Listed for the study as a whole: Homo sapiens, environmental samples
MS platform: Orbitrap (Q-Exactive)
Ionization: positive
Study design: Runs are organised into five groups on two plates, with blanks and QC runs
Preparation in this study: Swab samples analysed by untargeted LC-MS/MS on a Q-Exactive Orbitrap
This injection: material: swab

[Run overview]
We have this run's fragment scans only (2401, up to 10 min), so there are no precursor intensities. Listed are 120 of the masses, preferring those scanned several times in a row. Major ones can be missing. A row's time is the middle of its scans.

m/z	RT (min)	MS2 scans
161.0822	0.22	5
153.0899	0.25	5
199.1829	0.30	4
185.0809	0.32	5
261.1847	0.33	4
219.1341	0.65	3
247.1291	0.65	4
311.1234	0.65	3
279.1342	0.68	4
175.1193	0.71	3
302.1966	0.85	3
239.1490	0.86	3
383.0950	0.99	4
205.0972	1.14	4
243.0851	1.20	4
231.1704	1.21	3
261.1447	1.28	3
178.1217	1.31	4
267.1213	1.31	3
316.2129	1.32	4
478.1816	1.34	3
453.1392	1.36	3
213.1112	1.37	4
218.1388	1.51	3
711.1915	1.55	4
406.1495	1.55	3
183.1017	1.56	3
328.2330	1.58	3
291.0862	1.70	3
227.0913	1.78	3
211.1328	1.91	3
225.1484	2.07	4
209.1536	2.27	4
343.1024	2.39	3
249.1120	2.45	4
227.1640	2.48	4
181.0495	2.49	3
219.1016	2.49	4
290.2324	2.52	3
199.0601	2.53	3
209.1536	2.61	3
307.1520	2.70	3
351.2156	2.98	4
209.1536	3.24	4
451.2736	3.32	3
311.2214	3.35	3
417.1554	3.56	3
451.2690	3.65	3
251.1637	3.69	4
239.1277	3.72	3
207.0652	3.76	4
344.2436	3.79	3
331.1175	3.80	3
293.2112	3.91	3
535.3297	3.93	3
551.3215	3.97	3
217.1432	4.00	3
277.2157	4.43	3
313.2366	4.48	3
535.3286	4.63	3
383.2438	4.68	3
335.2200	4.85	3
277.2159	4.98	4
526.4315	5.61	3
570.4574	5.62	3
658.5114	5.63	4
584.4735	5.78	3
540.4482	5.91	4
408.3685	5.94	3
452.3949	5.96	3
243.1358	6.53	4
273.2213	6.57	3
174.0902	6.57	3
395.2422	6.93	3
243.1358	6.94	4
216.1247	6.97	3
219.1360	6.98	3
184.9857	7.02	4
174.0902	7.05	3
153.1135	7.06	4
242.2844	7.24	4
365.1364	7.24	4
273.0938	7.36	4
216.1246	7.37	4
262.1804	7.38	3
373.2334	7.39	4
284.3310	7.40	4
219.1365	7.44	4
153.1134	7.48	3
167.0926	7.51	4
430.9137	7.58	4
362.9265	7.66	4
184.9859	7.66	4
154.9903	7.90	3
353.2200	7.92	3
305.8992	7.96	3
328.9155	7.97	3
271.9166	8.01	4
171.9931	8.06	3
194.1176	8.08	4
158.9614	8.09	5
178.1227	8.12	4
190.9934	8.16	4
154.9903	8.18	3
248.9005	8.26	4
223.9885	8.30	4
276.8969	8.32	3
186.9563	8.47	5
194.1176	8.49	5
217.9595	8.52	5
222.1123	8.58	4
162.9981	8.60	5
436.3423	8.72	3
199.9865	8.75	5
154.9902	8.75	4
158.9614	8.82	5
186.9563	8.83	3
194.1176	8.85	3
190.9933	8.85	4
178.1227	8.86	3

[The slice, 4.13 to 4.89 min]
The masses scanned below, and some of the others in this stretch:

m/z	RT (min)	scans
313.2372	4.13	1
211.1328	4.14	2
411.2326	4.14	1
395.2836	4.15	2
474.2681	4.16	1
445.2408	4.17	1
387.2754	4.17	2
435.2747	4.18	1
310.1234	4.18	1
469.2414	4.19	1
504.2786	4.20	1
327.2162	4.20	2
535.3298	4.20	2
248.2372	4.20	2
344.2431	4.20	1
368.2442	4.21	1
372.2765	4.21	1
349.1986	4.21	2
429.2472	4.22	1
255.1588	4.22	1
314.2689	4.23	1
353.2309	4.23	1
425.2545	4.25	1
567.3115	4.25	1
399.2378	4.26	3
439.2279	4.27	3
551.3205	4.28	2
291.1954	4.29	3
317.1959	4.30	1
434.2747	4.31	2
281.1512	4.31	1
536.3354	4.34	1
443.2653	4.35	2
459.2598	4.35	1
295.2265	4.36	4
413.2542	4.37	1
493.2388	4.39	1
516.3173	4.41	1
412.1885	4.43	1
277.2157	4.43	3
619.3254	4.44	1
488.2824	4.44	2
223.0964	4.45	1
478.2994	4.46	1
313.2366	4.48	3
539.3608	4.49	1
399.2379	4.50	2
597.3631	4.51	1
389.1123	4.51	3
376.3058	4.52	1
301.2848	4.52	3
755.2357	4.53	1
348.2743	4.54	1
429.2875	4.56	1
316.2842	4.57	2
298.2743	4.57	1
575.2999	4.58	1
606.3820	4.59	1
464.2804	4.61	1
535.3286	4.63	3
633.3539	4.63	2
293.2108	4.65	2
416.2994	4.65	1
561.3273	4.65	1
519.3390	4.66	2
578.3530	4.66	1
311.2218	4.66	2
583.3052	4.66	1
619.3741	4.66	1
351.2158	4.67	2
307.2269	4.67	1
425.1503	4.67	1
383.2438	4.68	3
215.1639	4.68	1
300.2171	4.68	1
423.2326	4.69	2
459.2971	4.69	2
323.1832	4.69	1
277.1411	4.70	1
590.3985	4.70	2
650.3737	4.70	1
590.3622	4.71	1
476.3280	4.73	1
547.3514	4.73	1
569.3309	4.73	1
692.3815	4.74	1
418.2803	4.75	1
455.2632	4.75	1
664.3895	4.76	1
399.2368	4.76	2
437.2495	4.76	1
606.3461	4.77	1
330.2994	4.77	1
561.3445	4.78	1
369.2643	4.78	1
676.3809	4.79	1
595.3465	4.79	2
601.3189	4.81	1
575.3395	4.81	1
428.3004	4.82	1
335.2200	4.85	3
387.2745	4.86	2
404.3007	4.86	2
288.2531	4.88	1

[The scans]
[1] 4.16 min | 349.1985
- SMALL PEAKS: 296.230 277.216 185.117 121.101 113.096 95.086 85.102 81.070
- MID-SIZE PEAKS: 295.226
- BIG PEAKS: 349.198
C18H30NaO5+; most likely C18H30O5 as [M+Na]+. No structure assigned. Another ion of the same compound would help confirm this.
Assigned peaks:
- 81.070: C6H9+
- 85.102: C6H13+
- 95.086: C7H11+
- 113.096: C7H13O+
- 121.101: C9H13+
- 185.117: C10H17O3+ (C8H13NaO2 lost)
- 349.198: C18H30NaO5+ precursor

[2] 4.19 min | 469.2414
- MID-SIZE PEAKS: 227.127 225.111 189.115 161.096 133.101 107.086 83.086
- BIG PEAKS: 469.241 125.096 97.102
C22H38NaO9+; most likely C22H38O9 as [M+Na]+. No structure assigned. This scan alone may not settle the call.
Assigned peaks:
- 83.086: C6H11+
- 97.102: C7H13+
- 107.086: C8H11+
- 133.101: C10H13+
- 161.096: C11H13O+
- 225.111: C12H17O4+
- 227.127: C12H19O4+
- 469.241: C22H38NaO9+ precursor

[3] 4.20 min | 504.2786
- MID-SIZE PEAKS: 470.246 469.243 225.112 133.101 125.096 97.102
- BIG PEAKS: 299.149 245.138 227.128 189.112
Candidate ion formulas, none certain: C24H42NO10+, score 0.27. Losses from the precursor: H2O + NH3 to 469.243. By mass alone: 133.101 C10H13+, 97.102 C7H13+.

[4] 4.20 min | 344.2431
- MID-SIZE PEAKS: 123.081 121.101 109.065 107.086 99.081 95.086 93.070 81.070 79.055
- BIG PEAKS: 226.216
Appears at about the same time as scan 1, and together they fit one molecule, C18H30O5, as [M+Na]+ there and [M+NH4]+ here. The ion is then C18H34NO5+.
Assigned peaks:
- 79.055: C6H7+
- 81.070: C6H9+
- 93.070: C7H9+
- 95.086: C7H11+
- 99.081: C6H11O+
- 107.086: C8H11+
- 109.065: C7H9O+
- 121.101: C9H13+
- 226.216: C14H28NO+ (C4H6O4 lost)

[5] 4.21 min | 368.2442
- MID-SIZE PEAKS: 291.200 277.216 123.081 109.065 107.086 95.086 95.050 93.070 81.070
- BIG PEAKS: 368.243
Tentative composition C20H34NO5+.
Assigned peaks:
- 81.070: C6H9+
- 93.070: C7H9+
- 95.050: C6H7O+
- 95.086: C7H11+
- 107.086: C8H11+
- 109.065: C7H9O+
- 277.216: C18H29O2+ (C2H5NO3 lost)
- 368.243: C20H34NO5+ precursor

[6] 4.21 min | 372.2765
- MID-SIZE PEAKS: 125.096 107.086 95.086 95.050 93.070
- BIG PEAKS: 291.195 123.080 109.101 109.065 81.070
Tentative composition C20H38NO5+. This scan alone may not settle the call.
Assigned peaks:
- 81.070: C6H9+
- 93.070: C7H9+
- 95.050: C6H7O+
- 95.086: C7H11+
- 107.086: C8H11+
- 109.065: C7H9O+
- 109.101: C8H13+
- 291.195: C18H27O3+

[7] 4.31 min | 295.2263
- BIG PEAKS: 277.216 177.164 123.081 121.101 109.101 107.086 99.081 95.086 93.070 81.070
Tentative: FA 18:3;O (C18H30O3, [M+H]+).
Assigned peaks:
- 81.070: C6H9+
- 93.070: C7H9+
- 95.086: C7H11+
- 99.081: C6H11O+ (C12H20O2 lost)
- 107.086: C8H11+ (C10H20O3 lost)
- 109.101: C8H13+ (C10H18O3 lost)
- 121.101: C9H13+ (C9H18O3 lost)
- 277.216: C18H29O2+ (H2O lost)

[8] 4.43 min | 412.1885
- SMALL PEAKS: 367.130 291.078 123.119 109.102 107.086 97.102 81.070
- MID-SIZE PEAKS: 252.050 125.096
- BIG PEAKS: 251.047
Candidate ion formulas, none certain: C20H31NO6P+, score 0.26. By mass alone: 109.102 C8H13+, 107.086 C8H11+, 97.102 C7H13+, 81.070 C6H9+.

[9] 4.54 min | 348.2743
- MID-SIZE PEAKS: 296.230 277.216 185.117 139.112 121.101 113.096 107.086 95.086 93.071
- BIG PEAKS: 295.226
A weak lead: FA 18:1;O3, C18H34O5, [M+NH4]+.
Assigned peaks:
- 93.071: C7H9+
- 95.086: C7H11+
- 107.086: C8H11+
- 113.096: C7H13O+
- 121.101: C9H13+
- 139.112: C9H15O+
- 185.117: C10H17O3+
- 277.216: C18H29O2+
- 295.226: C18H31O3+ (2 H2O + NH3 lost)

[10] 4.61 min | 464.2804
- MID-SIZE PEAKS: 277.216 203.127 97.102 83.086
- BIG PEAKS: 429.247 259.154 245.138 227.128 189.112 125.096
By mass alone: 97.102 C7H13+, 83.086 C6H11+.

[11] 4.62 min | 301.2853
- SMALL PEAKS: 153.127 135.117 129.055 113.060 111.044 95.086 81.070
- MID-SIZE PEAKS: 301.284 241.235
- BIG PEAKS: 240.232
Likely lauramidopropyl dimethylamine oxide, CCCCCCCCCCCC(=O)NCCC[N+](C)(C)[O-] or a close isomer (C17H36N2O2, [M+H]+). Likely class: Fatty Acyls.
Assigned peaks:
- 81.070: C6H9+
- 95.086: C7H11+
- 111.044: C6H7O2+
- 113.060: C6H9O2+
- 135.117: C10H15+
- 153.127: C10H17O+
- 240.232: C15H30NO+ (C2H7NO lost)
- 301.284: C17H37N2O2+ precursor

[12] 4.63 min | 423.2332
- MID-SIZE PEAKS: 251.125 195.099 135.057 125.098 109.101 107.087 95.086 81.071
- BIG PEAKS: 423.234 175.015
C21H36NaO7+; most likely C21H36O7 as [M+Na]+. No structure assigned. This scan alone may not settle the call.
Assigned peaks:
- 81.071: C6H9+
- 95.086: C7H11+
- 109.101: C8H13+
- 195.099: C9H16NaO3+
- 251.125: C12H20NaO4+ (C9H16O3 lost)
- 423.234: C21H36NaO7+ precursor

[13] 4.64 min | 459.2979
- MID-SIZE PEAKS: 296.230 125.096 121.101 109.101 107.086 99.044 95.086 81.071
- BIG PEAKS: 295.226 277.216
Candidate ion formulas, none certain: C23H44N2O5P+, score 0.28. By mass alone: 121.101 C9H13+, 109.101 C8H13+, 107.086 C8H11+, 99.044 C5H7O2+, 95.086 C7H11+.

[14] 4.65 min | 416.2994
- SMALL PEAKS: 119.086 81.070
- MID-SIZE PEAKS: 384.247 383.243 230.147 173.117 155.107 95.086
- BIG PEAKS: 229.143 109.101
Candidate ion formulas, none certain: C22H42NO6+, score 0.20. By mass alone: 119.086 C9H11+, 109.101 C8H13+, 95.086 C7H11+, 81.070 C6H9+.

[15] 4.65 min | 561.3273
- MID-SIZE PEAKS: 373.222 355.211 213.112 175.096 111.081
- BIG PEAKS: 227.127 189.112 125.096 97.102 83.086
Tentative composition C28H49O11+.
Assigned peaks:
- 83.086: C6H11+
- 97.102: C7H13+
- 111.081: C7H11O+
- 175.096: C8H15O4+
- 189.112: C9H17O4+
- 213.112: C11H17O4+
- 227.127: C12H19O4+
- 355.211: C19H31O6+
- 373.222: C19H33O7+ (C9H16O4 lost)

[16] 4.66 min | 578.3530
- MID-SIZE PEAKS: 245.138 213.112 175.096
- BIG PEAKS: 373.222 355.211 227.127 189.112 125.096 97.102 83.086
Tentative composition C28H52NO11+.
Assigned peaks:
- 83.086: C6H11+
- 97.102: C7H13+
- 175.096: C8H15O4+
- 189.112: C9H17O4+
- 213.112: C11H17O4+
- 227.127: C12H19O4+
- 245.138: C12H21O5+
- 355.211: C19H31O6+
- 373.222: C19H33O7+

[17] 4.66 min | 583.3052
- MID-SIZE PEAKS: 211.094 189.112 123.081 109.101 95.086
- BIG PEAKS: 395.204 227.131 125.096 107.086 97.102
Tentative composition C28H48NaO11+.
Assigned peaks:
- 95.086: C7H11+
- 97.102: C7H13+
- 107.086: C8H11+
- 109.101: C8H13+
- 189.112: C9H17O4+
- 211.094: C9H16NaO4+
- 395.204: C19H32NaO7+ (C9H16O4 lost)

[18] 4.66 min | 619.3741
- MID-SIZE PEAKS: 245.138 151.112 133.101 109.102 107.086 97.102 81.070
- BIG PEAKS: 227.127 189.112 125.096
By mass alone: 151.112 C10H15O+, 133.101 C10H13+, 109.102 C8H13+, 107.086 C8H11+, 97.102 C7H13+, 81.070 C6H9+.

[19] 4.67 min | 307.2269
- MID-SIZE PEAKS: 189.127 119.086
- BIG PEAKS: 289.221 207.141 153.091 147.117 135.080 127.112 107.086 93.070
C19H31O3+; most likely C19H30O3 as [M+H]+. No structure assigned.
Assigned peaks:
- 93.070: C7H9+
- 107.086: C8H11+
- 119.086: C9H11+ (C10H20O3 lost)
- 127.112: C8H15O+ (C11H16O2 lost)
- 135.080: C9H11O+ (C10H20O2 lost)
- 147.117: C11H15+ (C8H16O3 lost)
- 153.091: C9H13O2+ (C10H18O lost)
- 189.127: C13H17O+ (C6H14O2 lost)

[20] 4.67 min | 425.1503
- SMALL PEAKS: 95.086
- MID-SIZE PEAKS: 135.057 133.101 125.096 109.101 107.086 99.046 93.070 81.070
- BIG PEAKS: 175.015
By mass alone: 133.101 C10H13+, 109.101 C8H13+, 107.086 C8H11+, 95.086 C7H11+, 93.070 C7H9+, 81.070 C6H9+.

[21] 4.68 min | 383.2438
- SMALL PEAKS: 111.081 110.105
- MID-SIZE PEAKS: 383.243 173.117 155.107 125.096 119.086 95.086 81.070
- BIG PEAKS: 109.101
Tentative composition C21H35O6+.
Assigned peaks:
- 81.070: C6H9+
- 95.086: C7H11+
- 109.101: C8H13+
- 111.081: C7H11O+
- 119.086: C9H11+
- 155.107: C9H15O2+
- 173.117: C9H17O3+
- 383.243: C21H35O6+ precursor

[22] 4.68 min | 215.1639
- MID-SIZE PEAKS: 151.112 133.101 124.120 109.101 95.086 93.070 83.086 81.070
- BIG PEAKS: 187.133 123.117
[M+H]+ of C12H22O3; a weak lead is ethyl 9-oxodecanoate, CCOC(=O)CCCCCCCC(C)=O or something close to it. Likely class: Fatty Acyls.
Assigned peaks:
- 81.070: C6H9+ (C6H14O3 lost)
- 83.086: C6H11+ (C6H12O3 lost)
- 93.070: C7H9+
- 95.086: C7H11+ (C5H12O3 lost)
- 109.101: C8H13+ (C4H10O3 lost)
- 123.117: C9H15+ (C3H8O3 lost)
- 133.101: C10H13+
- 151.112: C10H15O+
- 187.133: C10H19O3+ (C2H4 lost)
Structure candidates for C12H22O3 [M+H]+, most likely first:
- 0.43 ethyl 9-oxodecanoate, CCOC(=O)CCCCCCCC(C)=O
- 0.57 something else

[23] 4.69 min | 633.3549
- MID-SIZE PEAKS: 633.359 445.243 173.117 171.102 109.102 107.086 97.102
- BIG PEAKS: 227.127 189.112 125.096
By mass alone: 171.102 C9H15O3+, 109.102 C8H13+, 107.086 C8H11+, 97.102 C7H13+.

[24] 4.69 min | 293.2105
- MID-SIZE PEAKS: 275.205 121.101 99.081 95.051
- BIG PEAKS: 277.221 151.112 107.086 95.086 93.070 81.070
By mass alone: 121.101 C9H13+, 107.086 C8H11+, 99.081 C6H11O+, 95.086 C7H11+, 93.070 C7H9+, 81.070 C6H9+.

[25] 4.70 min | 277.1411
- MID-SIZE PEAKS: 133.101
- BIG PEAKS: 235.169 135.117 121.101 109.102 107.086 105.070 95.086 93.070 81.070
By mass alone: 135.117 C10H15+, 133.101 C10H13+, 121.101 C9H13+, 109.102 C8H13+, 107.086 C8H11+, 105.070 C8H9+, 95.086 C7H11+, 93.070 C7H9+, 81.070 C6H9+.

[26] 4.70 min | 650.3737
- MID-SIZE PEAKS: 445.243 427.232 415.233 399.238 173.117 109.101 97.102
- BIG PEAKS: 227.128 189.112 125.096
Tentative composition C31H56NO13+.
Assigned peaks:
- 97.102: C7H13+
- 109.101: C8H13+
- 173.117: C9H17O3+
- 189.112: C9H17O4+
- 227.128: C12H19O4+
- 399.238: C21H35O7+
- 415.233: C21H35O8+
- 427.232: C22H35O8+
- 445.243: C22H37O9+

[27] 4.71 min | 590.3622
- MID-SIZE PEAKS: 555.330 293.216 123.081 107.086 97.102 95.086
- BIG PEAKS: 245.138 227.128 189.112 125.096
Candidate ion formulas, none certain: C32H52N3O5S+, score 0.13. By mass alone: 107.086 C8H11+, 97.102 C7H13+, 95.086 C7H11+.

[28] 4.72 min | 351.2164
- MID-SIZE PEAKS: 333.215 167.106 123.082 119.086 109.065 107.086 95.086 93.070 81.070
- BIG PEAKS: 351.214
By mass alone: 119.086 C9H11+, 109.065 C7H9O+, 107.086 C8H11+, 95.086 C7H11+, 93.070 C7H9+, 81.070 C6H9+.

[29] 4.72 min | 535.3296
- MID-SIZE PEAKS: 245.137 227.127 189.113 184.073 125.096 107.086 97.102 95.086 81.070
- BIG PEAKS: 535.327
By mass alone: 107.086 C8H11+, 97.102 C7H13+, 95.086 C7H11+, 81.070 C6H9+.

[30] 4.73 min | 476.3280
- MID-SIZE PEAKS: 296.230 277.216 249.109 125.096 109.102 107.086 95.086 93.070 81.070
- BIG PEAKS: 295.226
By mass alone: 109.102 C8H13+, 107.086 C8H11+, 95.086 C7H11+, 93.070 C7H9+, 81.070 C6H9+.

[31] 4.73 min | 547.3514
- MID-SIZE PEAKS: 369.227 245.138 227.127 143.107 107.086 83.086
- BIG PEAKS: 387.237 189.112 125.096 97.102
C28H51O10+; most likely C28H50O10 as [M+H]+. No structure assigned.
Assigned peaks:
- 83.086: C6H11+
- 97.102: C7H13+
- 107.086: C8H11+
- 143.107: C8H15O2+
- 189.112: C9H17O4+
- 227.127: C12H19O4+
- 245.138: C12H21O5+
- 369.227: C20H33O6+ (C8H18O4 lost)
- 387.237: C20H35O7+ (C8H16O3 lost)

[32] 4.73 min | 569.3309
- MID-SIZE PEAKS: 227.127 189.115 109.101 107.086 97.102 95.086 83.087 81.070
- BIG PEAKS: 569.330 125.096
C28H50NaO10+; most likely C28H50O10 as [M+Na]+. No structure assigned. Another ion of the same compound would help confirm this.
Assigned peaks:
- 81.070: C6H9+
- 95.086: C7H11+
- 97.102: C7H13+
- 107.086: C8H11+
- 109.101: C8H13+
- 227.127: C12H19O4+
- 569.330: C28H50NaO10+ precursor

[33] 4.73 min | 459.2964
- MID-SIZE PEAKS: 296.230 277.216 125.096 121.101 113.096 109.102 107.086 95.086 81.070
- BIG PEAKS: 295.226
Candidate ion formulas, none certain: C25H39N4O4+, score 0.21. By mass alone: 121.101 C9H13+, 113.096 C7H13O+, 109.102 C8H13+, 107.086 C8H11+, 95.086 C7H11+, 81.070 C6H9+.

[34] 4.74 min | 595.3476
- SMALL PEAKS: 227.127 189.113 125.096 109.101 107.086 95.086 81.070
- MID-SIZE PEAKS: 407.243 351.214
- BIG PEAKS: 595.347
Tentative composition C32H51O10+. Another ion of the same compound would help confirm this.
Assigned peaks:
- 81.070: C6H9+
- 95.086: C7H11+
- 107.086: C8H11+
- 109.101: C8H13+
- 189.113: C9H17O4+
- 227.127: C12H19O4+
- 407.243: C23H35O6+ (C9H16O4 lost)
- 595.347: C32H51O10+ precursor

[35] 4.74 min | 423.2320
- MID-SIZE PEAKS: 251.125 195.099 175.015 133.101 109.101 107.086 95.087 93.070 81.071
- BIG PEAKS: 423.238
By mass alone: 133.101 C10H13+, 109.101 C8H13+, 107.086 C8H11+, 93.070 C7H9+.

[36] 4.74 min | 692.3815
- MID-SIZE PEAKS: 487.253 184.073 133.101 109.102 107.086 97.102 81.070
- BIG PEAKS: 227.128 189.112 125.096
Candidate ion formulas, none certain: C33H58NO14+, score 0.10. By mass alone: 133.101 C10H13+, 109.102 C8H13+, 107.086 C8H11+, 97.102 C7H13+, 81.070 C6H9+.

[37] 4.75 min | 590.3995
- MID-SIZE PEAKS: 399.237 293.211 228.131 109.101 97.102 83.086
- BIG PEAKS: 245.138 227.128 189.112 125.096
Candidate ion formulas, none certain: C29H56N3O9+, score 0.14. By mass alone: 109.101 C8H13+, 97.102 C7H13+, 83.086 C6H11+.

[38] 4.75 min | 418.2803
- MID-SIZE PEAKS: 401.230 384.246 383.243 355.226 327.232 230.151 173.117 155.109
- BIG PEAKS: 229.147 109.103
Tentative composition C21H40NO7+. Another ion of the same compound would help confirm this.
Assigned peaks:
- 173.117: C9H17O3+
- 229.147: C15H19NO+•
- 383.243: C21H35O6+ (H2O + NH3 lost)

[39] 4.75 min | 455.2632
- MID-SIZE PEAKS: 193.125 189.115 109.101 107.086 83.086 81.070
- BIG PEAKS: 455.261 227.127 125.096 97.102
By mass alone: 109.101 C8H13+, 107.086 C8H11+, 97.102 C7H13+, 83.086 C6H11+, 81.070 C6H9+.

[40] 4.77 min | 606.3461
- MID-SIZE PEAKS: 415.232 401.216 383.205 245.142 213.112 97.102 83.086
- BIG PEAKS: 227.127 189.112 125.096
Composition C29H52NO12+; not identified further.
Assigned peaks:
- 83.086: C6H11+
- 97.102: C7H13+
- 189.112: C9H17O4+
- 213.112: C11H17O4+
- 227.127: C12H19O4+
- 245.142: C15H19NO2+•
- 383.205: C20H31O7+
- 401.216: C20H33O8+
- 415.232: C21H35O8+ (C8H17NO4 lost)

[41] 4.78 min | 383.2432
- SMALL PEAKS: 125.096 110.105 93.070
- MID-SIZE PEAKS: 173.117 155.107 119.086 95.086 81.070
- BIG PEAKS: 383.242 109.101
Tentative composition C21H35O6+.
Assigned peaks:
- 81.070: C6H9+
- 93.070: C7H9+
- 95.086: C7H11+
- 109.101: C8H13+
- 119.086: C9H11+
- 155.107: C9H15O2+
- 173.117: C9H17O3+
- 383.242: C21H35O6+ precursor

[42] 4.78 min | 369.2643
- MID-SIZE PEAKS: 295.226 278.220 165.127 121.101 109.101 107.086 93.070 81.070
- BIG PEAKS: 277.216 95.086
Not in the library, but it fragments like MG 18:2 offset by +13.9793 = +O -H2. So [M+H]+ of C21H36O5. The link is tentative.
Assigned peaks:
- 81.070: C6H9+
- 93.070: C7H9+
- 95.086: C7H11+
- 107.086: C8H11+
- 109.101: C8H13+
- 121.101: C9H13+
- 165.127: C11H17O+
- 277.216: C18H29O2+ (C3H8O3 lost)
- 295.226: C18H31O3+ (C3H6O2 lost)

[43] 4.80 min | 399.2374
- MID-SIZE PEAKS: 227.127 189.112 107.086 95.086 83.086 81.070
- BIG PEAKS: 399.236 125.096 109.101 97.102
C21H35O7+; most likely C21H34O7 as [M+H]+. No structure assigned.
Assigned peaks:
- 81.070: C6H9+
- 83.086: C6H11+
- 95.086: C7H11+
- 97.102: C7H13+
- 107.086: C8H11+
- 109.101: C8H13+
- 189.112: C9H17O4+
- 227.127: C12H19O4+ (C9H16O3 lost)
- 399.236: C21H35O7+ precursor

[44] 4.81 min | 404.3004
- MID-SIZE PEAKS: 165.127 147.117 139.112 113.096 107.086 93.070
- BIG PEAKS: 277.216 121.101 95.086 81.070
A weak lead: MG 18:2;O2, C21H38O6, [M+NH4]+.
Assigned peaks:
- 81.070: C6H9+
- 93.070: C7H9+
- 95.086: C7H11+
- 107.086: C8H11+
- 113.096: C7H13O+
- 121.101: C9H13+
- 139.112: C9H15O+
- 147.117: C11H15+
- 165.127: C11H17O+
- 277.216: C18H29O2+

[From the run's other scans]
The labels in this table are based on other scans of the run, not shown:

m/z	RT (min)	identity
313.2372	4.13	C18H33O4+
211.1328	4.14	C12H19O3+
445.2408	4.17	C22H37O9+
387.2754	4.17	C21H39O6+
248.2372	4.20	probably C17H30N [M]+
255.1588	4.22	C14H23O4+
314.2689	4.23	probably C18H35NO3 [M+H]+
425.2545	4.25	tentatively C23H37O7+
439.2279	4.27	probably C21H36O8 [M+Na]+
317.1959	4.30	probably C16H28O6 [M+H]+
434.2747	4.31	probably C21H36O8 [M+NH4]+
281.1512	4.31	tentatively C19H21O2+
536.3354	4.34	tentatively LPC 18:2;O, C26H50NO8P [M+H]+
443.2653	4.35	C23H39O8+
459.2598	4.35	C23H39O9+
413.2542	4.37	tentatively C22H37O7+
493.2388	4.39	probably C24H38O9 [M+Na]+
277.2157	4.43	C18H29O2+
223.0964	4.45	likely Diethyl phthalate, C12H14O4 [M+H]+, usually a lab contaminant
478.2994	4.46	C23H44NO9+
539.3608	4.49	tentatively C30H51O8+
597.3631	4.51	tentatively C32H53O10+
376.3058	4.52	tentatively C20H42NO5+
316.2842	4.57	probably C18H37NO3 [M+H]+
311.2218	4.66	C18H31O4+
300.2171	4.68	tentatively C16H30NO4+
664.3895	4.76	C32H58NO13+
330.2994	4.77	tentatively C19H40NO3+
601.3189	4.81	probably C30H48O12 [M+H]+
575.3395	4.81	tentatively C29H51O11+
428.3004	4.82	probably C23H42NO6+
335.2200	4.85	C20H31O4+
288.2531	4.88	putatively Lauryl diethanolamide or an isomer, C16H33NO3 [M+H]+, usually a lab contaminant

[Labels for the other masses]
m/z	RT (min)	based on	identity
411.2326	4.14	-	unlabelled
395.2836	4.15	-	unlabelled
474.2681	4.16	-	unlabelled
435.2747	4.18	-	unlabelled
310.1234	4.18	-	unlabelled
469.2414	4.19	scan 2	probably C22H38O9 [M+Na]+
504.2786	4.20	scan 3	unlabelled
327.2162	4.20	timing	probably [M+H]+ of the molecule that gives 349.1986 (C18H30O5)
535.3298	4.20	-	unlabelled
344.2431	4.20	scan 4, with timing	probably [M+NH4]+ of the molecule that gives 349.1986 (C18H30O5)
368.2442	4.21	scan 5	tentatively C20H34NO5+
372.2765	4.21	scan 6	tentatively C20H38NO5+
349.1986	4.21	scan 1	probably C18H30O5 [M+Na]+
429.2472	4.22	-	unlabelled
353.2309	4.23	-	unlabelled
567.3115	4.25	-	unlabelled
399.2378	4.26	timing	probably [M+H-H2O]+ of the molecule that gives 434.2747 (C21H36O8)
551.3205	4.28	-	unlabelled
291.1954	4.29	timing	probably [M+H-2H2O]+ of the molecule that gives 349.1986 (C18H30O5)
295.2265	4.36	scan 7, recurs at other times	tentatively FA 18:3;O or an isomer, C18H30O3 [M+H]+ (perhaps background, or a peak's tail)
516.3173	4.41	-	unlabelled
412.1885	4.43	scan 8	unlabelled
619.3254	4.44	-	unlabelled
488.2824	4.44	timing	probably [M+NH4]+ of the molecule that gives 493.2388 (C24H38O9)
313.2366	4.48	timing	probably [M+H-H2O]+ of the molecule that gives 348.2743 (tentatively FA 18:1;O3)
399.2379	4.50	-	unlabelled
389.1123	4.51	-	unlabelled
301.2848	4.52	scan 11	likely lauramidopropyl dimethylamine oxide or an isomer, C17H36N2O2 [M+H]+, usually a lab contaminant
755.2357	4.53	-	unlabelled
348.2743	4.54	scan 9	tentatively FA 18:1;O3, C18H34O5 [M+NH4]+
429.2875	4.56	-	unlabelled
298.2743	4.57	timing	probably [M+H-H2O]+ of the molecule that gives 316.2842 (C18H37NO3)
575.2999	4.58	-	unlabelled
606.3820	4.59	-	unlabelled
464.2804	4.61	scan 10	unlabelled
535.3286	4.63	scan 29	unlabelled
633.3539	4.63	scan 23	unlabelled
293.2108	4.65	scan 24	unlabelled
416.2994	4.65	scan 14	unlabelled
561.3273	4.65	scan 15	tentatively C28H49O11+
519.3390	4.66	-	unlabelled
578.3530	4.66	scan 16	tentatively C28H52NO11+
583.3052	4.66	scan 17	tentatively C28H48NaO11+
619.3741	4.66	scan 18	unlabelled
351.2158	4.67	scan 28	unlabelled
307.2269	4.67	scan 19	probably C19H30O3 [M+H]+
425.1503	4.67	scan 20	unlabelled
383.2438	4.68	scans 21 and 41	tentatively C21H35O6+
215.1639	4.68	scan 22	tentatively ethyl 9-oxodecanoate or an isomer, C12H22O3 [M+H]+
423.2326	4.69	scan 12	probably C21H36O7 [M+Na]+
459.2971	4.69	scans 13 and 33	unlabelled
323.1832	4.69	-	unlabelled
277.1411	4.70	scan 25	unlabelled
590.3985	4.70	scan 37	unlabelled
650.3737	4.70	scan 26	tentatively C31H56NO13+
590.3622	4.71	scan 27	unlabelled
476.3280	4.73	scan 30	unlabelled
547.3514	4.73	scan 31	probably C28H50O10 [M+H]+
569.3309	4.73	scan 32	probably C28H50O10 [M+Na]+
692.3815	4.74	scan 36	unlabelled
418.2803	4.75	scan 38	tentatively C21H40NO7+
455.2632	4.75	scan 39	unlabelled
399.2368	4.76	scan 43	probably C21H34O7 [M+H]+
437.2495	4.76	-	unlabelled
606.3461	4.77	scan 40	C29H52NO12+
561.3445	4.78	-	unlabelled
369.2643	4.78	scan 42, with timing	probably [M+H-H2O]+ of the molecule that gives 404.3007 (tentatively MG 18:2;O2)
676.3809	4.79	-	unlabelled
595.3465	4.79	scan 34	tentatively C32H51O10+
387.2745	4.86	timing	probably [M+H]+ of the molecule that gives 404.3007 (tentatively MG 18:2;O2)
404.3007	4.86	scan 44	tentatively MG 18:2;O2, C21H38O6 [M+NH4]+

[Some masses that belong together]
- At 4.21 min, 4 masses probably come from one molecule, C18H30O5: 349.1986 [M+Na]+, 327.2162 [M+H]+, 344.2431 [M+NH4]+ and 291.1954 [M+H-2H2O]+.
- At 4.31 min, 2 masses probably come from one molecule, C21H36O8: 434.2747 [M+NH4]+ and 399.2378 [M+H-H2O]+.
- At 4.39 min, 2 masses probably come from one molecule, C24H38O9: 493.2388 [M+Na]+ and 488.2824 [M+NH4]+.
- At 4.54 min, 2 masses probably come from one molecule, tentatively FA 18:1;O3 (C18H34O5): 348.2743 [M+NH4]+ and 313.2366 [M+H-H2O]+.
- At 4.57 min, 2 masses probably come from one molecule, C18H37NO3: 316.2842 [M+H]+ and 298.2743 [M+H-H2O]+.
- At 4.86 min, 3 masses probably come from one molecule, tentatively MG 18:2;O2 (C21H38O6): 404.3007 [M+NH4]+, 387.2745 [M+H]+ and 369.2643 [M+H-H2O]+.